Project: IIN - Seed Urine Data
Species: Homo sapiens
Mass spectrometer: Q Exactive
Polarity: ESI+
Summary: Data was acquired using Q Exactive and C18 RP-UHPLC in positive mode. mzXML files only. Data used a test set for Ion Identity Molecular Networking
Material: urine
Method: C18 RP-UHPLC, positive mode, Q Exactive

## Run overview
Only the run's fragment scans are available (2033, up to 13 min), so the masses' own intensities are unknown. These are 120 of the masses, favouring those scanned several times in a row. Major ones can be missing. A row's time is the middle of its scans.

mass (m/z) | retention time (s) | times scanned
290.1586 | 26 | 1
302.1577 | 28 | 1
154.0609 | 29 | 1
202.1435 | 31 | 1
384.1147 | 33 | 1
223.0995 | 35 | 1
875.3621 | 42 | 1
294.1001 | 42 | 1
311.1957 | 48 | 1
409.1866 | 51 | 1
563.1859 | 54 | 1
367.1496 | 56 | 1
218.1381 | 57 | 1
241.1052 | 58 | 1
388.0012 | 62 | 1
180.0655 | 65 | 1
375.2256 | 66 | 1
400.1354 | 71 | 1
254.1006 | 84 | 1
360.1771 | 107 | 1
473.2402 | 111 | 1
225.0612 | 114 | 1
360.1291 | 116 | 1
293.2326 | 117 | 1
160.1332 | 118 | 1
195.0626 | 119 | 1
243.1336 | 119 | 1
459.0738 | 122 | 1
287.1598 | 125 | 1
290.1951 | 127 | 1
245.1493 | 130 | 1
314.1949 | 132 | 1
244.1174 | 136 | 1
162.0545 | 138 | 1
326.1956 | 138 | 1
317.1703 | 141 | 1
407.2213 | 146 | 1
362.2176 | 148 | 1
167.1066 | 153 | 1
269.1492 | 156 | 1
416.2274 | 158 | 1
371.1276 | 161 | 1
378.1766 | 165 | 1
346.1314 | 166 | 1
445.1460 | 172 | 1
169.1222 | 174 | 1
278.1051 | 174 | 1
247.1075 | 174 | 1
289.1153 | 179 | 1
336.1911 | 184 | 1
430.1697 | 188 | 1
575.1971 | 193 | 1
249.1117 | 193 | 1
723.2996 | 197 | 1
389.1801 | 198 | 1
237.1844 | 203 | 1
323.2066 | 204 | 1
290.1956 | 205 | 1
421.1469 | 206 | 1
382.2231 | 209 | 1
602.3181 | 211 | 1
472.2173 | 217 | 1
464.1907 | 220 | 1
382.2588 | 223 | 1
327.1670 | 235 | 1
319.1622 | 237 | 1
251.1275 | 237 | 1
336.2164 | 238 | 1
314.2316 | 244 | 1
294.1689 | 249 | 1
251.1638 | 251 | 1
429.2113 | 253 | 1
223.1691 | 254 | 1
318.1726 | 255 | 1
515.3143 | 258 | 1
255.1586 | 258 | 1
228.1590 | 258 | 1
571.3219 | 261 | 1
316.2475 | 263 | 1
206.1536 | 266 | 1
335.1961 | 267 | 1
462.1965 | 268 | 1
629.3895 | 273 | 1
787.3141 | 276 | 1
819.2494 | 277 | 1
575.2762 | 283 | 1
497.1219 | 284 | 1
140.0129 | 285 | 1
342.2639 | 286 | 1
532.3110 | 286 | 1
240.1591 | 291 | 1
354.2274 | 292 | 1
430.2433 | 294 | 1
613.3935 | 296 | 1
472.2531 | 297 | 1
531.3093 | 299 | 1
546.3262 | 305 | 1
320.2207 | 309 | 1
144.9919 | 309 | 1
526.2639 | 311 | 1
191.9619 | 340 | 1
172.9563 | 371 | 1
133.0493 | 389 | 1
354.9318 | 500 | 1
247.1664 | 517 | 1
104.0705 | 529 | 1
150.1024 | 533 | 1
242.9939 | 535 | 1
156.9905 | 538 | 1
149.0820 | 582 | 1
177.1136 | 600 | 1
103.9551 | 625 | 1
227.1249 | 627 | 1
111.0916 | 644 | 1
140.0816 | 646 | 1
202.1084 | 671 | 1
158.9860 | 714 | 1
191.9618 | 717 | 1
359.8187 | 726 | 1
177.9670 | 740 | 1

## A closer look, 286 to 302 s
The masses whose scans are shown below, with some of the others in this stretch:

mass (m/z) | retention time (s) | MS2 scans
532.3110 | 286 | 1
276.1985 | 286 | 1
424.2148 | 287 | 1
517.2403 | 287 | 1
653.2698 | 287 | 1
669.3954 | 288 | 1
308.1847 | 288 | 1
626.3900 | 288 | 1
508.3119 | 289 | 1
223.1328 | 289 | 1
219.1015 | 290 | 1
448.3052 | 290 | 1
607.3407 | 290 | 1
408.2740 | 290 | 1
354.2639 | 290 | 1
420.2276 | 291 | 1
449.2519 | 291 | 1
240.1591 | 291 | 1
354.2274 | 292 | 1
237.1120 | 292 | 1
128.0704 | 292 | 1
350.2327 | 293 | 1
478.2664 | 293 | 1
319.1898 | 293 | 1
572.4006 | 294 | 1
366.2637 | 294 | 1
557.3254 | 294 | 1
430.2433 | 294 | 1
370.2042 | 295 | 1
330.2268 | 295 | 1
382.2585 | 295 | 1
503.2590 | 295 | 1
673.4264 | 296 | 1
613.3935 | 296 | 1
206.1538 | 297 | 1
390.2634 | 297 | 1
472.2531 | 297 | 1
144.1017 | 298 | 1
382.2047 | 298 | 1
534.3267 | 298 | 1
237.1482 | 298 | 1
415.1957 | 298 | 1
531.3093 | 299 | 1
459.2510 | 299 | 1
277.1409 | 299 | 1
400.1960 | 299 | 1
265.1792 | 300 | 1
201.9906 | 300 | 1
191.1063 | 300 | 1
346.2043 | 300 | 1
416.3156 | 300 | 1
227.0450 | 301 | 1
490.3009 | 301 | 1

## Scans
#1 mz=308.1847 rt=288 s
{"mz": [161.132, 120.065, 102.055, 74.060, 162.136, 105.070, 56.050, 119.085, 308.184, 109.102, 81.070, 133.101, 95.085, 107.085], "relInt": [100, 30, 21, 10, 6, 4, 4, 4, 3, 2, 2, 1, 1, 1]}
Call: Likely formula C17H25NO4 ([M+H]+, ion C17H26NO4+). Confidence 0.97.
Fragment ions:
56.050: C3H6N+
74.060: C3H8NO+
102.055: C4H8NO2+
105.070: C8H9+
120.065: C4H10NO3+
161.132: C12H17+
308.184: precursor
Possible structures for C17H25NO4 [M+H]+ (probability):
0.39 CC(C)Cc1ccc(C(C)C(=O)NC(C(=O)O)C(C)O)cc1
0.61 none of these

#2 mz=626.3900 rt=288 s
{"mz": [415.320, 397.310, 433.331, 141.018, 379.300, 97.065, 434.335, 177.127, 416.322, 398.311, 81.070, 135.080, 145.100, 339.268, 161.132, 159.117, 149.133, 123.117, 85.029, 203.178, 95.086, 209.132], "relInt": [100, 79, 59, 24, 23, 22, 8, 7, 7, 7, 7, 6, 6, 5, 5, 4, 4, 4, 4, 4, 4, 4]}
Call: Likely formula C33H52O10 ([M+NH4]+, ion C33H56NO10+). Confidence 0.91. Likely class: Steroids and steroid derivatives.
Fragment ions:
81.070: C6H9+
85.029: C4H5O2+
97.065: C6H9O+
123.117: C9H15+
135.080: C9H11O+
141.018: C6H5O4+
145.100: C11H13+
149.133: C11H17+
159.117: C12H15+
161.132: C12H17+
177.127: C12H17O+
339.268: C24H35O+
397.310: C27H41O2+
415.320: C27H43O3+
433.331: C27H45O4+

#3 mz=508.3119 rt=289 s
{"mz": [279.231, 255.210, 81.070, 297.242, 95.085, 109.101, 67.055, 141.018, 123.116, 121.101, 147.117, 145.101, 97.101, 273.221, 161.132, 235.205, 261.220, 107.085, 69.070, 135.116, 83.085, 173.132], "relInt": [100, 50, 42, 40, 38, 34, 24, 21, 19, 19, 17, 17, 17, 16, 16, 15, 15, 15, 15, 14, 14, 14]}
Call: Likely formula C24H42O10 ([M+NH4]+, ion C24H46NO10+). Confidence 0.94. Likely class: Fatty Acyls.
Fragment ions:
67.055: C5H7+
69.070: C5H9+
81.070: C6H9+
83.085: C6H11+
95.085: C7H11+
97.101: C7H13+
107.085: C8H11+
109.101: C8H13+
121.101: C9H13+
123.116: C9H15+
135.116: C10H15+
141.018: C6H5O4+
145.101: C11H13+
147.117: C11H15+
161.132: C12H17+
173.132: C13H17+
235.205: C16H27O+
255.210: C19H27+
261.220: C18H29O+
273.221: C19H29O+
279.231: C18H31O2+
297.242: C18H33O3+
Possible structures for C24H42O10 [M+NH4]+ (probability):
0.11 12-Hydroxy-13-O-glucuronoside-octadec-9Z-enoate, CCCCCC(O)C(CC=CCCCCCCCC(=O)O)OC1OC(C(=O)O)C(O)C(O)C1O
0.11 12-O-Glucuronoside-13-hydroxyoctadec-9Z-enoate, CCCCCC(OC1OC(C(=O)O)C(O)C(O)C1O)C(O)CC=CCCCCCCCC(=O)O
0.06 9-Hydroxy-10-O-glucuronoside-12Z-octadecenoate, CCCCCC=CCC(OC1OC(C(=O)O)C(O)C(O)C1O)C(O)CCCCCCCC(=O)O
0.04 10-Hydroxy-octadec-12Z-enoate-9-glucuronide, CCCCCC=CCC(O)C(CCCCCCCC(=O)O)OC1OC(C(=O)O)C(O)C(O)C1O
0.68 none of these

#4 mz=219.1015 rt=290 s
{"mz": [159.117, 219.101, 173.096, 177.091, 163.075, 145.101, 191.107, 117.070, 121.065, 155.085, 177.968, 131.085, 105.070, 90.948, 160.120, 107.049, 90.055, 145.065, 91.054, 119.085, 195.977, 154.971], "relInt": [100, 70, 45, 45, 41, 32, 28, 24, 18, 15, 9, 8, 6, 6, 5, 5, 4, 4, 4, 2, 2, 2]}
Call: Ion formula C13H15O3+; adduct and structure open. Confidence 1.00.
Fragment ions:
105.070: C8H9+
107.049: C7H7O+
117.070: C9H9+
121.065: C8H9O+ (loss of C5H6O2)
131.085: C10H11+ (loss of C3H4O3)
145.101: C11H13+ (loss of C2H2O3)
155.085: C12H11+ (loss of CH2O2 + H2O)
163.075: C10H11O2+ (loss of C3H4O)
173.096: C12H13O+ (loss of CH2O2)
177.091: C11H13O2+ (loss of C2H2O)
191.107: C12H15O2+ (loss of CO)
219.101: precursor

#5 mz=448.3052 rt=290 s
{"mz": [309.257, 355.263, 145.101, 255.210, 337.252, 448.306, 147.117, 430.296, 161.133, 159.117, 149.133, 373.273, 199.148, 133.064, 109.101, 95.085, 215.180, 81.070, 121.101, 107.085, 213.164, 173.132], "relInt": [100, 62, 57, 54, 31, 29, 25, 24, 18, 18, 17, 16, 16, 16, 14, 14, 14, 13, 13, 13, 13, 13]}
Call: Best ion formula, uncertain: C26H42NO5+. Confidence 0.81. Likely class: Steroids and steroid derivatives.
Fragment ions:
81.070: C6H9+
95.085: C7H11+
107.085: C8H11+
109.101: C8H13+
121.101: C9H13+
133.064: C9H9O+
145.101: C11H13+
147.117: C11H15+
149.133: C11H17+
159.117: C12H15+
161.133: C12H17+
173.132: C13H17+
199.148: C15H19+
213.164: C16H21+
215.180: C16H23+
255.210: C19H27+
309.257: C23H33+
337.252: C24H33O+
355.263: C24H35O2+ (loss of C2H7NO3)
373.273: C24H37O3+ (loss of C2H5NO2)
430.296: C26H40NO4+ (loss of H2O)
448.306: precursor

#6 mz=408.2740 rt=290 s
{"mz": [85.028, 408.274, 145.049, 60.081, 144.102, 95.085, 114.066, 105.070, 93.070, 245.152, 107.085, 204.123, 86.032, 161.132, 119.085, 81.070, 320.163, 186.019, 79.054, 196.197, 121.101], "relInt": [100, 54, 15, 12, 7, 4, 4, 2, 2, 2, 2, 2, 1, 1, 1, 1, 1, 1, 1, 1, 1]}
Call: Fragments are those of a acylcarnitine. Mass fits CAR 16:4;O, C23H37NO5, as [M+H]+.
Fragment ions:
60.081: C3H10N+
85.028: C4H5O2+
95.085: C7H11+
144.102: C7H14NO2+
145.049: C6H9O4+
408.274: precursor

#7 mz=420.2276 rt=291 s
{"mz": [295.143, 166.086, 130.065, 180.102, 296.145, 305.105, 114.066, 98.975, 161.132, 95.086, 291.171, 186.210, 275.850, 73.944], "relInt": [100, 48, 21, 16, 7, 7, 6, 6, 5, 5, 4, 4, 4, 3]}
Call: Best ion formula, uncertain: C25H30N3O3+. Confidence 0.61.
Fragment ions:
95.086: C7H11+
114.066: C4H8N3O+
130.065: C9H8N+
161.132: C12H17+
166.086: C9H12NO2+
180.102: C10H14NO2+
291.171: C16H23N2O3+
295.143: C18H19N2O2+

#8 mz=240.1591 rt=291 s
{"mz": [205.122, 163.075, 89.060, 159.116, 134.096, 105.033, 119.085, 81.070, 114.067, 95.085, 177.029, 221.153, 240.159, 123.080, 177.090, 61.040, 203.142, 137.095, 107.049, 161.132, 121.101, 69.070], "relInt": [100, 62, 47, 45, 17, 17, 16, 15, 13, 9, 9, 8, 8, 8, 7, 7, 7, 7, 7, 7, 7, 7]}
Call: Ion formula C13H22NO3+; adduct and structure open. Confidence 1.00.
Fragment ions:
69.070: C5H9+
81.070: C6H9+
95.085: C7H11+
105.033: C7H5O+
107.049: C7H7O+
119.085: C9H11+
121.101: C9H13+
123.080: C8H11O+
137.095: C9H13O+
159.116: C12H15+
161.132: C12H17+ (loss of CH5NO3)
163.075: C10H11O2+
177.090: C11H13O2+
205.122: C13H17O2+ (loss of H2O + NH3)
240.159: precursor

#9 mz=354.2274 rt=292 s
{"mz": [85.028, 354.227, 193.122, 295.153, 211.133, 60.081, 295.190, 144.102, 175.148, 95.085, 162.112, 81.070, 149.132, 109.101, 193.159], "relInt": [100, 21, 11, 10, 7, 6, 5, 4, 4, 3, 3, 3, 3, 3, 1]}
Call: Level 3: CAR 12:3;O | C19H31NO5 | [M+H]+.
Fragment ions:
60.081: C3H10N+
85.028: C4H5O2+
193.122: C12H17O2+
211.133: C12H19O3+
295.153: C16H23O5+ (loss of C3H9N)
295.190: C17H27O4+ (loss of C2H5NO)
354.227: precursor

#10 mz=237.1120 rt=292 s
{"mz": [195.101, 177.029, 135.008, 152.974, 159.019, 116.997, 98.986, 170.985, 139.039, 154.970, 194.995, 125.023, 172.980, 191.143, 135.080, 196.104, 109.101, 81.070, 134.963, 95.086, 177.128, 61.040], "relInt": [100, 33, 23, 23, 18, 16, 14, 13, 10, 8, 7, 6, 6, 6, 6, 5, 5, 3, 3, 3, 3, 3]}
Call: Best ion formula, uncertain: C13H17O4+. Confidence 0.78.
Fragment ions:
109.101: C8H13+
125.023: C6H5O3+
135.080: C9H11O+
139.039: C7H7O3+ (loss of C6H10O)
195.101: C11H15O3+ (loss of C2H2O)

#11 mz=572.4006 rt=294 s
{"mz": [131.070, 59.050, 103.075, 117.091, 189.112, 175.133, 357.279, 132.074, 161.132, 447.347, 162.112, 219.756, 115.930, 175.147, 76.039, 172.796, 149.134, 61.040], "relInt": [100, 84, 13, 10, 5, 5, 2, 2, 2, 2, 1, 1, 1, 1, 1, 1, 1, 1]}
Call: Likely formula C27H54O11 ([M+NH4]+, ion C27H58NO11+). Confidence 0.99.
Fragment ions:
59.050: C3H7O+
103.075: C5H11O2+
117.091: C6H13O2+
131.070: C6H11O3+
175.133: C9H19O3+
189.112: C9H17O4+
Possible structures for C27H54O11 [M+NH4]+ (probability):
0.10 CC(O)COC(C)COC(C)COC(C)COC(C)COC(C)COC(C)COC(C)COC(C)C(=O)O (in silico)
0.08 CC(O)COC(C)COC(C)COC(C)C(=O)OC(C)COC(C)COC(C)COC(C)COC(C)CO
0.07 CC(O)COC(C)COC(C)COC(C)COC(C)COC(C)COC(C)COC(C)COCCC(=O)O
0.75 none of these

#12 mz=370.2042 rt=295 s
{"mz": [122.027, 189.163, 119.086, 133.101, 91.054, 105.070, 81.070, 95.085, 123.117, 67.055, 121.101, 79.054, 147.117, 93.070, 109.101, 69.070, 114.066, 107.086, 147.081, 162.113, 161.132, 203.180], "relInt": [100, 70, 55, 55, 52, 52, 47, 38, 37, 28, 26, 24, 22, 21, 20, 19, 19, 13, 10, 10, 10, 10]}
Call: Likely formula C19H31NO4S ([M+H]+, ion C19H32NO4S+). Confidence 0.91.
Fragment ions:
67.055: C5H7+
69.070: C5H9+
79.054: C6H7+
81.070: C6H9+
91.054: C7H7+
93.070: C7H9+
95.085: C7H11+
105.070: C8H9+
107.086: C8H11+
109.101: C8H13+
119.086: C9H11+
121.101: C9H13+
122.027: C3H8NO2S+
123.117: C9H15+
133.101: C10H13+
147.081: C10H11O+
147.117: C11H15+
161.132: C12H17+
162.113: C7H16NO3+
189.163: C14H21+
203.180: C15H23+
Possible structures for C19H31NO4S [M+H]+ (probability):
0.14 CCCCCCCC=CC=CC=CC(CC(=O)O)SCC(N)C(=O)O (in silico)
0.86 none of these

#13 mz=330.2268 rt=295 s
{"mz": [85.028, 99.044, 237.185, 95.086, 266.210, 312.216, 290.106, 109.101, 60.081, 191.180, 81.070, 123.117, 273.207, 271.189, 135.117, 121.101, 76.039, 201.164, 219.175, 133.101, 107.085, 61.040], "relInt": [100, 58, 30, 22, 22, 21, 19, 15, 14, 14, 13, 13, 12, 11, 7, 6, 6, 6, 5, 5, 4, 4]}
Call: acylcarnitine; CAR 10:1;O; C17H31NO5; [M+H]+.
Fragment ions:
60.081: C3H10N+
76.039: C2H6NO2+
81.070: C6H9+
85.028: C4H5O2+
95.086: C7H11+
99.044: C5H7O2+
107.085: C8H11+
109.101: C8H13+
121.101: C9H13+
123.117: C9H15+
133.101: C10H13+
135.117: C10H15+
191.180: C14H23+
201.164: C15H21+
219.175: C15H23O+
237.185: C15H25O2+ (loss of C2H7NO3)
273.207: C15H29O4+ (loss of C2H3NO)
312.216: C17H30NO4+ (loss of H2O)

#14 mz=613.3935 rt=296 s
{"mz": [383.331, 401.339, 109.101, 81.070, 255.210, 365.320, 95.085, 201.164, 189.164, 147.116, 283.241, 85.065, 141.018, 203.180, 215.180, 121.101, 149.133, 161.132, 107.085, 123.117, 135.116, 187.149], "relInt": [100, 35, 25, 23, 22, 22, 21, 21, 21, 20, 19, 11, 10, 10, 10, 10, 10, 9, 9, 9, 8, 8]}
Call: Likely formula C33H56O10 ([M+H]+, ion C33H57O10+). Confidence 0.91. Likely class: Steroids and steroid derivatives.
Fragment ions:
81.070: C6H9+
85.065: C5H9O+
95.085: C7H11+
107.085: C8H11+
109.101: C8H13+
121.101: C9H13+
123.117: C9H15+
135.116: C10H15+
141.018: C6H5O4+
147.116: C11H15+
149.133: C11H17+
161.132: C12H17+
189.164: C14H21+
201.164: C15H21+
215.180: C16H23+
255.210: C19H27+
283.241: C21H31+
383.331: C27H43O+
401.339: C27H45O2+

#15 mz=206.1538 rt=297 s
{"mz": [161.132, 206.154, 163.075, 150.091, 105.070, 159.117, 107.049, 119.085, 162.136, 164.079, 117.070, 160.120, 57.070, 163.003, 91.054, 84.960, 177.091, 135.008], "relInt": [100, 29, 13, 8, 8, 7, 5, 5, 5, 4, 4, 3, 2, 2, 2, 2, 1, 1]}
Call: Ion formula C13H20NO+; adduct and structure open. Confidence 1.00.
Fragment ions:
105.070: C8H9+
107.049: C7H7O+ (loss of C6H13N)
119.085: C9H11+ (loss of C4H9NO)
150.091: C9H12NO+ (loss of C4H8)
159.117: C12H15+ (loss of CH5NO)
161.132: C12H17+ (loss of CH3NO)
206.154: precursor

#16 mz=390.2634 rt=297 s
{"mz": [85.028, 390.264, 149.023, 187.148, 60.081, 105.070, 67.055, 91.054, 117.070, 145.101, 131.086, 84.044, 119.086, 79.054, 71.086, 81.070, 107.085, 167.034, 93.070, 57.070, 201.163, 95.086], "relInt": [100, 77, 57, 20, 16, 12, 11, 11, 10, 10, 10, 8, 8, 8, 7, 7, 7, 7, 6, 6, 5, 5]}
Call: Ion formula C23H36NO4+; adduct and structure open. Confidence 0.99. Likely class: Fatty Acyls.
Fragment ions:
57.070: C4H9+
60.081: C3H10N+
67.055: C5H7+
71.086: C5H11+
79.054: C6H7+
81.070: C6H9+
84.044: C4H6NO+
85.028: C4H5O2+
91.054: C7H7+
93.070: C7H9+
95.086: C7H11+
105.070: C8H9+
107.085: C8H11+
117.070: C9H9+
119.086: C9H11+
131.086: C10H11+
145.101: C11H13+
149.023: C8H5O3+
167.034: C8H7O4+
187.148: C14H19+
201.163: C15H21+
390.264: precursor

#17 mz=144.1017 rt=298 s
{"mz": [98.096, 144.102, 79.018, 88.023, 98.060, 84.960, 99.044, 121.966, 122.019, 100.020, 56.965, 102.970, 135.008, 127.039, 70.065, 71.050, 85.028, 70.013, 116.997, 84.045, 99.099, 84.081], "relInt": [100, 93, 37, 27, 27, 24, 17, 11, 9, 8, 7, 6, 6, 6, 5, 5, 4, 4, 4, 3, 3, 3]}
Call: Ion formula C7H14NO2+; adduct and structure open. Confidence 1.00.
Fragment ions:
70.065: C4H8N+ (loss of C3H6O2)
71.050: C4H7O+ (loss of C3H7NO)
79.018: C5H3O+
85.028: C4H5O2+ (loss of C3H9N)
98.060: C5H8NO+ (loss of C2H6O)
98.096: C6H12N+ (loss of CH2O2)
99.044: C5H7O2+ (loss of C2H7N)
144.102: precursor

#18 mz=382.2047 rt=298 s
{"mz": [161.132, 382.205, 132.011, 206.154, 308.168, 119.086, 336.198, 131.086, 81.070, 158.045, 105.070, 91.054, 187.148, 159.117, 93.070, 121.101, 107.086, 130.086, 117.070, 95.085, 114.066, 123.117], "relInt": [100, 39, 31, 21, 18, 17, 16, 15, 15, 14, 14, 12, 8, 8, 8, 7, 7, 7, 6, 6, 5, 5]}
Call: Likely formula C20H31NO4S ([M+H]+, ion C20H32NO4S+). Confidence 0.75.
Fragment ions:
81.070: C6H9+
91.054: C7H7+
93.070: C7H9+
95.085: C7H11+
105.070: C8H9+
107.086: C8H11+
117.070: C9H9+
119.086: C9H11+
121.101: C9H13+
123.117: C9H15+
130.086: C6H12NO2+
131.086: C10H11+
132.011: C4H6NO2S+
158.045: C6H8NO4+
159.117: C12H15+
161.132: C12H17+
187.148: C14H19+
206.154: C13H20NO+
308.168: C17H26NO2S+ (loss of C3H6O2)
336.198: C19H30NO2S+ (loss of CH2O2)
382.205: precursor
Possible structures for C20H31NO4S [M+H]+ (probability):
0.43 C=C1CCCC2(C)CC3OC(=O)C(CNC4(C)CCS(=O)(=O)C4)C3CC12
0.57 none of these

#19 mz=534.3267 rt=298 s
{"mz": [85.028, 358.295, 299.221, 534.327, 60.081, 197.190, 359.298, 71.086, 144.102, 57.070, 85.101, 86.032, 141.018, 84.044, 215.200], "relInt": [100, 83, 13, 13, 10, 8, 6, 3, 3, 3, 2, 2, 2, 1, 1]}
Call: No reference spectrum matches. Formula candidates: C26H48NO10+ 0.87. Assuming C26H48NO10+: assigned product ions: 358.295 C20H40NO4+, 299.221 C17H31O4+, 197.190 C13H25O+, 85.028 C4H5O2+. Losses from the precursor: C6H8O6 to 358.295.

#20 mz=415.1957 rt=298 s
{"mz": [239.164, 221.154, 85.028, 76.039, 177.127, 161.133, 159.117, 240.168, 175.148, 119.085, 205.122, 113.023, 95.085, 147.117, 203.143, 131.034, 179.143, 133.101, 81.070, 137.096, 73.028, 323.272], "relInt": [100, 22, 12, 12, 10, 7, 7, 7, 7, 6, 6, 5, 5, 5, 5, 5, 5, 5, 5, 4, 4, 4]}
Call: Best ion formula, uncertain: C18H32NaO9+. Confidence 0.77.
Fragment ions:
81.070: C6H9+
85.028: C4H5O2+
95.085: C7H11+
113.023: C5H5O3+
119.085: C9H11+
131.034: C5H7O4+
133.101: C10H13+
147.117: C11H15+
159.117: C12H15+
161.133: C12H17+
175.148: C13H19+
177.127: C12H17O+
179.143: C12H19O+
203.143: C14H19O+
205.122: C13H17O2+
221.154: C14H21O2+
239.164: C14H23O3+

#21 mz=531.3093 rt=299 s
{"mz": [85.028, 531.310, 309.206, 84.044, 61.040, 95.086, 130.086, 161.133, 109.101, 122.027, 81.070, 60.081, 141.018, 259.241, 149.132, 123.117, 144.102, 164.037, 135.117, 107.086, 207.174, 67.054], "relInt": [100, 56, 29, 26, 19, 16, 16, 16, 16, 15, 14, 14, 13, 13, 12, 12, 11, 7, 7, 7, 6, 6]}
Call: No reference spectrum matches. Formula candidates: C26H47N2O7S+ 0.61. Assuming C26H47N2O7S+: assigned product ions: 309.206 C18H29O4+, 259.241 C19H31+, 207.174 C14H23O+, 164.037 C5H10NO3S+, 161.133 C12H17+, 149.132 C11H17+, 144.102 C7H14NO2+, 141.018 C6H5O4+, 135.117 C10H15+, 130.086 C6H12NO2+, 123.117 C9H15+, 122.027 C3H8NO2S+, 109.101 C8H13+, 107.086 C8H11+, 95.086 C7H11+, 85.028 C4H5O2+, 84.044 C4H6NO+, 81.070 C6H9+, 67.054 C5H7+, 60.081 C3H10N+.

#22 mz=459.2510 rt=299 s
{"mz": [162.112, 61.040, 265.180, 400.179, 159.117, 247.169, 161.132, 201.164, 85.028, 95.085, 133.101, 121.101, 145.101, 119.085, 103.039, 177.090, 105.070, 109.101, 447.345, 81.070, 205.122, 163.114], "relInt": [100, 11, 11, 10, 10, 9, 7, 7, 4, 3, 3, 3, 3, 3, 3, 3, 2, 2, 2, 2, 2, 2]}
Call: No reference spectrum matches. Formula candidates: C22H39N2O6S+ 0.41. Losses from the precursor: C3H9N to 400.179. Small ions: 162.112 C7H16NO3+, 161.132 C12H17+, 159.117 C12H15+.

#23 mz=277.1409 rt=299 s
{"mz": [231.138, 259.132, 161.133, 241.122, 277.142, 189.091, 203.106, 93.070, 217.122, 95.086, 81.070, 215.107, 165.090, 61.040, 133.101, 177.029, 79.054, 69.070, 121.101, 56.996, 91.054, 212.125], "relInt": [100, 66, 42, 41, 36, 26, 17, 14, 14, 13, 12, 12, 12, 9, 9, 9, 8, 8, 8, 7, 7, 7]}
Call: Ion formula C14H22NaO4+; adduct and structure open. Another ion of the same compound would help confirm this.

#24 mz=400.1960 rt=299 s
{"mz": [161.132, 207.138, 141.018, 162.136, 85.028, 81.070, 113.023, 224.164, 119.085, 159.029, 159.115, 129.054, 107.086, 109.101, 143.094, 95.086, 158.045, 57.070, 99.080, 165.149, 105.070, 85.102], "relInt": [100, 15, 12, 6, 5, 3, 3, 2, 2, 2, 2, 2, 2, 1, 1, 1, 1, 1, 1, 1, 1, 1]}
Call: Likely CC(C)Cc1ccc(C(C)C(=O)OC2OC(C(=O)O)C(O)C(O)C2O)cc1 or a close isomer (C19H26O8, [M+NH4]+). Confidence 0.70. Likely class: Organooxygen compounds.
Fragment ions:
85.028: C4H5O2+
141.018: C6H5O4+
161.132: C12H17+
207.138: C13H19O2+

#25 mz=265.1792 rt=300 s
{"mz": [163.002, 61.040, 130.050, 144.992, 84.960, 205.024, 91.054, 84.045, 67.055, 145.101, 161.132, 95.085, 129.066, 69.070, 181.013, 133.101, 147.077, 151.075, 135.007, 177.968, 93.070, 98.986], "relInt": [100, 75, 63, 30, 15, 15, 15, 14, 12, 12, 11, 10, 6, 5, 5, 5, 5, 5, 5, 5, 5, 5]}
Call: Best ion formula, uncertain: C16H25O3+. The call may need more than this one scan. Some main peaks are unassigned, so the spectrum may be mixed.

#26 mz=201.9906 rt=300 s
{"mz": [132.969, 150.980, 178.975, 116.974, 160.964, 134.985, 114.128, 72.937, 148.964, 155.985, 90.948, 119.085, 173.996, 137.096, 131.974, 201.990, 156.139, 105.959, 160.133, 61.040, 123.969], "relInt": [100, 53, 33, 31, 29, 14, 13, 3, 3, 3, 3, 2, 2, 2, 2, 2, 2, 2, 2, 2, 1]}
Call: Reads as inorganic or metal-containing ion. Confidence 0.80.

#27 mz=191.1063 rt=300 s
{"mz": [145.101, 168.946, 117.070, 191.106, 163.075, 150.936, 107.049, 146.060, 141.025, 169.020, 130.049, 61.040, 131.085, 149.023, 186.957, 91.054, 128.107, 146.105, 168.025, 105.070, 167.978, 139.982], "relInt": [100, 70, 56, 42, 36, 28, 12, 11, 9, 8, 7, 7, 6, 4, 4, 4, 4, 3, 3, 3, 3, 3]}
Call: Ion formula C12H15O2+; adduct and structure open. Confidence 1.00.
Fragment ions:
107.049: C7H7O+ (loss of C5H8O)
117.070: C9H9+ (loss of C3H6O2)
131.085: C10H11+ (loss of C2H4O2)
145.101: C11H13+ (loss of CH2O2)
163.075: C10H11O2+ (loss of C2H4)
191.106: precursor

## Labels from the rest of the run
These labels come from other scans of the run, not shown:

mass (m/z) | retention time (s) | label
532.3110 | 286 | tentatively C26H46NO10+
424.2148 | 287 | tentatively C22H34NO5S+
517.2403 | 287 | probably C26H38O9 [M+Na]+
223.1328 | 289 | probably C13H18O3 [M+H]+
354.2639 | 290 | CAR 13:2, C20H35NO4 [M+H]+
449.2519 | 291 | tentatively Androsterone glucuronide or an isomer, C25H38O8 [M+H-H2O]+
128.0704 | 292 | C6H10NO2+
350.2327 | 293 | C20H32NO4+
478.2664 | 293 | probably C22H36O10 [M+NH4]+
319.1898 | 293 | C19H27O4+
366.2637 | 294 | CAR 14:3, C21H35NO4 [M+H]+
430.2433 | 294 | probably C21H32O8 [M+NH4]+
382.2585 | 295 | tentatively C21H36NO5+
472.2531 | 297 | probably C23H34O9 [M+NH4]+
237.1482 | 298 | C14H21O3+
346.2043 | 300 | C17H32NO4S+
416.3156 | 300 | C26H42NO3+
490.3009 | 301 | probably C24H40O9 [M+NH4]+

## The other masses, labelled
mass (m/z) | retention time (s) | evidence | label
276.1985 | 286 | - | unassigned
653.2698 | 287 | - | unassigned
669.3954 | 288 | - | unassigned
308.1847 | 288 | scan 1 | probably C17H25NO4 [M+H]+
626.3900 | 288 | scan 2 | probably C33H52O10 [M+NH4]+
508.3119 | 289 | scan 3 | probably C24H42O10 [M+NH4]+
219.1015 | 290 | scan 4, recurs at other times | C13H15O3+ (perhaps background, or a peak's tail)
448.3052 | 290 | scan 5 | tentatively C26H42NO5+
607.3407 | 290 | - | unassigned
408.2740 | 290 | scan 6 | CAR 16:4;O, C23H37NO5 [M+H]+
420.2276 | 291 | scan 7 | tentatively C25H30N3O3+
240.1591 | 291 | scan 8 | C13H22NO3+
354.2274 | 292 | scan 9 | CAR 12:3;O, C19H31NO5 [M+H]+
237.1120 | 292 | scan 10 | tentatively C13H17O4+
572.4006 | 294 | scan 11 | probably C27H54O11 [M+NH4]+
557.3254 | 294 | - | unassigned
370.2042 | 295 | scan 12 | probably C19H31NO4S [M+H]+
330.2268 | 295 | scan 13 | CAR 10:1;O, C17H31NO5 [M+H]+
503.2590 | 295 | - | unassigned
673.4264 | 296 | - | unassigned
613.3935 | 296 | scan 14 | probably C33H56O10 [M+H]+
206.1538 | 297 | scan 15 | C13H20NO+
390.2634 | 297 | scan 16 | C23H36NO4+
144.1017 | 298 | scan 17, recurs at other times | C7H14NO2+ (perhaps background, or a peak's tail)
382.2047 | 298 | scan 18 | probably C20H31NO4S [M+H]+
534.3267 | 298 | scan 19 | unassigned
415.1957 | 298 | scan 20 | tentatively C18H32NaO9+
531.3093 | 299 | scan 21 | unassigned
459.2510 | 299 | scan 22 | unassigned
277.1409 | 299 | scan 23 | probably C14H22NaO4+
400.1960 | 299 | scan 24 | likely CC(C)Cc1ccc(C(C)C(=O)OC2OC(C(=O)O)C(O)C(O)C2O)cc1 or an isomer, C19H26O8 [M+NH4]+
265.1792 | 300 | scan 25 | tentatively C16H25O3+ (the spectrum may be mixed)
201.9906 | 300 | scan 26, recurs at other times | probably an inorganic or metal-containing ion (perhaps background, or a peak's tail)
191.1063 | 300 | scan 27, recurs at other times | C12H15O2+ (perhaps background, or a peak's tail)
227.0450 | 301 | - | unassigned